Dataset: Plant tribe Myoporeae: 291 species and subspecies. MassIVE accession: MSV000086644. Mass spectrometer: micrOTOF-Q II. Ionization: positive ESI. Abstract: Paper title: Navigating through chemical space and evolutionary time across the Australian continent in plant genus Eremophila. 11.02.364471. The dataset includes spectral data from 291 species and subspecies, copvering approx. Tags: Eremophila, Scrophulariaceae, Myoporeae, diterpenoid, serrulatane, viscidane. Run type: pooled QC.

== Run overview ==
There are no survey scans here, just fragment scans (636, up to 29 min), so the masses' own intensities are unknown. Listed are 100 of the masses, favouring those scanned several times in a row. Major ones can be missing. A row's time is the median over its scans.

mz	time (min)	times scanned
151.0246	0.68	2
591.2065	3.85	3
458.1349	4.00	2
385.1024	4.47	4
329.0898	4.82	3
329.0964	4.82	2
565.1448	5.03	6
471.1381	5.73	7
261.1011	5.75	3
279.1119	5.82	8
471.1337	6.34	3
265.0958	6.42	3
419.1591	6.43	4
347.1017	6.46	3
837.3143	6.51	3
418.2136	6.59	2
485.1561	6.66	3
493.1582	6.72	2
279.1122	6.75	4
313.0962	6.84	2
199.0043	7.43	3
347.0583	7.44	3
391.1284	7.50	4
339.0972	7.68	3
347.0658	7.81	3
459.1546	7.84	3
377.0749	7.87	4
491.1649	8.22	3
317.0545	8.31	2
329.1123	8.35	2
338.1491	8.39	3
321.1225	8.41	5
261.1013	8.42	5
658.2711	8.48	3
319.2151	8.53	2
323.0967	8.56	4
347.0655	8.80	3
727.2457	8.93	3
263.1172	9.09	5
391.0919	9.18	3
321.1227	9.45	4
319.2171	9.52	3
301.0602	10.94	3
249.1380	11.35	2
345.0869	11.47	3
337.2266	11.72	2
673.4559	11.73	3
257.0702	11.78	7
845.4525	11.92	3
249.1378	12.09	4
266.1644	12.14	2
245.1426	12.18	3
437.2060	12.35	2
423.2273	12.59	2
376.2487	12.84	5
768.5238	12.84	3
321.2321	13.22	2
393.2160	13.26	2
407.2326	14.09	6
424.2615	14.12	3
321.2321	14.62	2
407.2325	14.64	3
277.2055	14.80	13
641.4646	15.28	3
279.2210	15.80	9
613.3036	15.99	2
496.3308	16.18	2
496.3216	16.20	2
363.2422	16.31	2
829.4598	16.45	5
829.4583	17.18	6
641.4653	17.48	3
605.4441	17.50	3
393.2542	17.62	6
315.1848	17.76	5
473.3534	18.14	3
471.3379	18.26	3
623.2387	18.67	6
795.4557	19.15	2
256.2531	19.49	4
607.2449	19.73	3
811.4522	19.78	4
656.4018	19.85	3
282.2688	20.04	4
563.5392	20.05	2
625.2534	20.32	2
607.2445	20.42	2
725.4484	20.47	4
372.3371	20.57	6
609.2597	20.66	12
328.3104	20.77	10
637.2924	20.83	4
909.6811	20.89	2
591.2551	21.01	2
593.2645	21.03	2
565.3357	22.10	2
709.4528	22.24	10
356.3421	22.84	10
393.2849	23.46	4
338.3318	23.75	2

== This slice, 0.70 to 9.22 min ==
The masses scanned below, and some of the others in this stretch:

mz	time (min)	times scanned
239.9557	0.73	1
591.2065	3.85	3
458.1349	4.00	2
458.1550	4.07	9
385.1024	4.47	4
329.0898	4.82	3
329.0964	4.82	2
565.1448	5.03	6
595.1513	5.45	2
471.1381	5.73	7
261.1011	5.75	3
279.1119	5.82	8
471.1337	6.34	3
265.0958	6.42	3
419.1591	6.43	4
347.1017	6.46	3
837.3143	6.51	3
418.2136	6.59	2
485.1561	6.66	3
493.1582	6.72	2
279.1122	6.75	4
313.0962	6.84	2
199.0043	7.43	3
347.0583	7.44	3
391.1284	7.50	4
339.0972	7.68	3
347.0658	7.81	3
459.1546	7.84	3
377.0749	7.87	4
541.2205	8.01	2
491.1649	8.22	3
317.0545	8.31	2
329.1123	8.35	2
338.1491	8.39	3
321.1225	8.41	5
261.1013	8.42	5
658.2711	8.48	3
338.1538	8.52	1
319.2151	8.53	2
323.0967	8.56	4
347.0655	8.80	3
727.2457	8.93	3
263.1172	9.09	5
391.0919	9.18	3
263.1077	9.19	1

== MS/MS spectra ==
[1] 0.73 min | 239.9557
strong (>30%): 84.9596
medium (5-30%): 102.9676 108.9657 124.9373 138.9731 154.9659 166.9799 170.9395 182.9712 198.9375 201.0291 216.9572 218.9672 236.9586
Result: Likely inorganic or metal-containing ion. Confidence 0.80.

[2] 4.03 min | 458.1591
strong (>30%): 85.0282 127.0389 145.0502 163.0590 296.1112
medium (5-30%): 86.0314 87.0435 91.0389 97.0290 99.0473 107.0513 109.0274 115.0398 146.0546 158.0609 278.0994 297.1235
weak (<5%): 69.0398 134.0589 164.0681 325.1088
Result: Likely amygdalin, N#CC(OC1OC(COC2OC(CO)C(O)C(O)C2O)C(O)C(O)C1O)c1ccccc1 or a close isomer (C20H27NO11, [M+H]+). This scan alone may not settle the call. Confidence 0.80.
Candidates for C20H27NO11 [M+H]+, with the chance of each: amygdalin, N#CC(OC1OC(COC2OC(CO)C(O)C(O)C2O)C(O)C(O)C1O)c1ccccc1: 17%; none of these: 83%
Annotated peaks: 85.0282 C4H5O2+; 87.0435 C4H7O2+; 91.0389 C3H7O3+; 97.0290 C5H5O2+; 109.0274 C6H5O2+; 115.0398 C5H7O3+; 127.0389 C6H7O3+; 134.0589 C8H8NO+; 145.0502 C6H9O4+; 158.0609 C10H8NO+; 163.0590 C6H11O5+; 296.1112 C14H18NO6+ (loss of C6H10O5)

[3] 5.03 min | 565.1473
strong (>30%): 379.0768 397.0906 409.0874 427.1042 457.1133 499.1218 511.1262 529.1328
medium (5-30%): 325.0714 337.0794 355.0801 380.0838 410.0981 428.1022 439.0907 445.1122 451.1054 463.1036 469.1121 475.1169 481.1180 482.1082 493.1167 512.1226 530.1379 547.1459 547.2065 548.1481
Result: Likely formula C26H28O14 ([M+H]+, ion C26H29O14+). Confidence 0.91. Class: Flavonoids. This scan alone may not settle the call.
Annotated peaks: 325.0714 C18H13O6+; 337.0794 C12H17O11+; 355.0801 C19H15O7+; 397.0906 C21H17O8+ (loss of C5H12O6); 439.0907 C19H19O12+ (loss of C7H10O2); 445.1122 C22H21O10+ (loss of C4H8O4); 457.1133 C23H21O10+ (loss of C3H8O4); 469.1121 C24H21O10+; 481.1180 C25H21O10+; 493.1167 C26H21O10+; 499.1218 C25H23O11+; 511.1262 C26H23O11+ (loss of 3 H2O); 529.1328 C26H25O12+ (loss of 2 H2O); 547.1459 C26H27O13+ (loss of H2O)

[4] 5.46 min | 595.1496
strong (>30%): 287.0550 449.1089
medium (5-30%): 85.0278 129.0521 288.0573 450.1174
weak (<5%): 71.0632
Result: Likely formula C30H26O13 ([M+H]+, ion C30H27O13+). Confidence 0.73. Class: Flavonoids.
Candidates for C30H26O13 [M+H]+, with the chance of each: Tiliroside, O=C(C=Cc1ccc(O)cc1)OCC1OC(Oc2c(-c3ccc(O)cc3)oc3cc(O)cc(O)c3c2=O)C(O)C(O)C1O: 10%; buddlenoid A, O=C(C=Cc1ccc(O)cc1)OCC1OC(Oc2cc(O)c3c(=O)c(O)c(-c4ccc(O)cc4)oc3c2)C(O)C(O)C1O: 5%; O=C(C=Cc1ccc(O)cc1)OCC1OC(Oc2cc3c(O)cc(=O)cc-3oc2-c2ccc(O)c(O)c2)C(O)C(O)C1O: 4%; 7-O-(4-Hydroxycinnamoyl) astragalin, O=C(C=Cc1ccc(O)cc1)Oc1cc(O)c2c(=O)c(OC3OC(CO)C(O)C(O)C3O)c(-c3ccc(O)cc3)oc2c1: 3%; none of these: 78%
Annotated peaks: 85.0278 C4H5O2+; 287.0550 C15H11O6+; 449.1089 C21H21O11+ (loss of C9H6O2)

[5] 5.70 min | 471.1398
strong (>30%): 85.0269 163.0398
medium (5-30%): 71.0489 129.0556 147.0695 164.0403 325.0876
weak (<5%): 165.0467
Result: Likely metal adduct ion. Confidence 0.58.

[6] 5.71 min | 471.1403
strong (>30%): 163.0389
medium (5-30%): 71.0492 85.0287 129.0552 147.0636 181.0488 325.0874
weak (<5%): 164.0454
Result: Likely metal adduct ion. Confidence 0.58.

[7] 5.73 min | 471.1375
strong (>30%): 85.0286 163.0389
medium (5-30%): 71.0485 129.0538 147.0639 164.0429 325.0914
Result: Likely metal adduct ion. Confidence 0.58.

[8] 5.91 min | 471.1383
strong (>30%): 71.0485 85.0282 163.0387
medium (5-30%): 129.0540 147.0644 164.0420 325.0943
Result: Likely metal adduct ion. Confidence 0.58.

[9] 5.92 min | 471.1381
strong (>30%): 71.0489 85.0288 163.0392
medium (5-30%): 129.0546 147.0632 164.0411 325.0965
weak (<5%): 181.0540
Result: Likely metal adduct ion. Confidence 0.58.

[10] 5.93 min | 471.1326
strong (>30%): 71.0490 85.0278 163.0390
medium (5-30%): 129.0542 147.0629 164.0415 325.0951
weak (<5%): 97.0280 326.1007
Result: Likely metal adduct ion. Confidence 0.58.

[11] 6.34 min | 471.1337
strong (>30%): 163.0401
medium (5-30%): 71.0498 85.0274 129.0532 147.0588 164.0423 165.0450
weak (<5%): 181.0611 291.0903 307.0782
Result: Likely metal adduct ion. Confidence 0.58.

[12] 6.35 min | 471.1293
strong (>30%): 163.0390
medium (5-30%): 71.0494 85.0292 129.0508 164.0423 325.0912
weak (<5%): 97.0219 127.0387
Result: Likely metal adduct ion. Confidence 0.58.

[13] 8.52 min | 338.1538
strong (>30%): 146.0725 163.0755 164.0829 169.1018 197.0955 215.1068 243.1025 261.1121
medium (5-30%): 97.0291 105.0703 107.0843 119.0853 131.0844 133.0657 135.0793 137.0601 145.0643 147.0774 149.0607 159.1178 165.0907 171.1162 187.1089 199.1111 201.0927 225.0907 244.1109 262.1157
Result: Reads as calcium adduct ion (CaC18H27O2Na+). Confidence 0.52.

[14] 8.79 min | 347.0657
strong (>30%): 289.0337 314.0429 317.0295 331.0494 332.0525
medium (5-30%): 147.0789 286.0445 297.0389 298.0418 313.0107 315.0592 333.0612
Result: Likely metal adduct ion. Confidence 0.75.

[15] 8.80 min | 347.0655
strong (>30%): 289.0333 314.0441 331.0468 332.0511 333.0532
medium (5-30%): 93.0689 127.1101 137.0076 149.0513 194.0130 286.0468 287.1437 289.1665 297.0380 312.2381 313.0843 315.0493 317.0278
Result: Likely metal adduct ion. Confidence 0.75.

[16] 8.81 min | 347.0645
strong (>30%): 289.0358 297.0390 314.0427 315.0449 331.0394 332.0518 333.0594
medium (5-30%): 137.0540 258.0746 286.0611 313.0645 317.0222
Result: Likely metal adduct ion. Confidence 0.75.

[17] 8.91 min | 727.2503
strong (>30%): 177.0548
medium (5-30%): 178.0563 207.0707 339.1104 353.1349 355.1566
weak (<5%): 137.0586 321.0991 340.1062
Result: Ion formula probably C33H43O18+. Confidence 0.68.
Annotated peaks: 137.0586 C8H9O2+; 177.0548 C10H9O3+; 339.1104 C16H19O8+

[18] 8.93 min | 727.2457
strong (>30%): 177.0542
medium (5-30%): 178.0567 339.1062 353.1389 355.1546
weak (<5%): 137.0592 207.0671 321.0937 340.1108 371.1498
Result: Ion formula probably C33H43O18+. Confidence 0.68.
Annotated peaks: 137.0592 C8H9O2+; 177.0542 C10H9O3+; 207.0671 C11H11O4+; 339.1062 C16H19O8+; 353.1389 C21H21O5+; 355.1546 C21H23O5+; 371.1498 C21H23O6+

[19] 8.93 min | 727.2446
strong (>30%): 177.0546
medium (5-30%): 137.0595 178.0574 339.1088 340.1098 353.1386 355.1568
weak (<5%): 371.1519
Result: Ion formula probably C33H43O18+. Confidence 0.68.
Annotated peaks: 137.0595 C8H9O2+; 177.0546 C10H9O3+; 339.1088 C16H19O8+; 353.1386 C21H21O5+

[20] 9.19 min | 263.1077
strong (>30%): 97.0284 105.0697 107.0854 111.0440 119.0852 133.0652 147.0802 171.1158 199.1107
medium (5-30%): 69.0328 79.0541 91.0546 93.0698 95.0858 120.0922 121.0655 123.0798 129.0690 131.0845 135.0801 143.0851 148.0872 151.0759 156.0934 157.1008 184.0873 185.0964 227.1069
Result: Ion formula probably C10H19N2O4S+. The call may need more than this one scan. Confidence 0.64.
Annotated peaks: 69.0328 C4H5O+ (loss of C6H14N2O3S); 79.0541 C6H7+ (loss of C4H12N2O4S); 91.0546 C7H7+; 93.0698 C7H9+ (loss of C3H10N2O4S); 95.0858 C7H11+ (loss of C3H8N2O4S); 97.0284 C5H5O2+ (loss of C5H14N2O2S); 105.0697 C8H9+; 107.0854 C8H11+ (loss of C2H8N2O4S); 111.0440 C6H7O2+ (loss of C4H12N2O2S); 119.0852 C9H11+; 121.0655 C8H9O+; 123.0798 C8H11O+ (loss of C2H8N2O3S); 129.0690 C10H9+; 131.0845 C10H11+; 133.0652 C9H9O+; 135.0801 C9H11O+; 151.0759 C9H11O2+

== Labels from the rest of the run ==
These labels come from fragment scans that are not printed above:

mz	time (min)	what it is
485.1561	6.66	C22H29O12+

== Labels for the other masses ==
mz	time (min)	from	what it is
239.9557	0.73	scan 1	probably an inorganic or metal-containing ion
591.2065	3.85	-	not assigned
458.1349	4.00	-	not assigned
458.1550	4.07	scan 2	likely amygdalin or an isomer, C20H27NO11 [M+H]+
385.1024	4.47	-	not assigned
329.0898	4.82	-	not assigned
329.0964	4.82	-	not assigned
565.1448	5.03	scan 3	probably C26H28O14 [M+H]+
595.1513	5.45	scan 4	probably C30H26O13 [M+H]+
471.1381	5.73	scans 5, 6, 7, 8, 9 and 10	probably a metal adduct ion
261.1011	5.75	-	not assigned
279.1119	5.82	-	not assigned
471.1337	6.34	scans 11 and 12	probably a metal adduct ion
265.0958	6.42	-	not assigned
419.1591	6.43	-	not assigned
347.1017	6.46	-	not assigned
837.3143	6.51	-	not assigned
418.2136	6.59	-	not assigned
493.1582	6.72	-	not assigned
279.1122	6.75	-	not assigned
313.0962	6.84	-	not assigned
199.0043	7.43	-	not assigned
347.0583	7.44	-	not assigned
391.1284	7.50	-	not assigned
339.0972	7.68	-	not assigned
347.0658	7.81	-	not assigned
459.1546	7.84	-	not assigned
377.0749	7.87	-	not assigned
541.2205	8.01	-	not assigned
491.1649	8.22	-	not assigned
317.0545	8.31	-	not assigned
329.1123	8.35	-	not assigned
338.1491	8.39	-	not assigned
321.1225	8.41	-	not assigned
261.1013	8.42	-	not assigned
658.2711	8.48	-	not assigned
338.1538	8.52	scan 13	probably a calcium adduct ion
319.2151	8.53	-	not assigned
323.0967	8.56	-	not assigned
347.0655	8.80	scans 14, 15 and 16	probably a metal adduct ion
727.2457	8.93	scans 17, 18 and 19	tentatively C33H43O18+
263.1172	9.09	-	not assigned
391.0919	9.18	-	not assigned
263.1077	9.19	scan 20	tentatively C10H19N2O4S+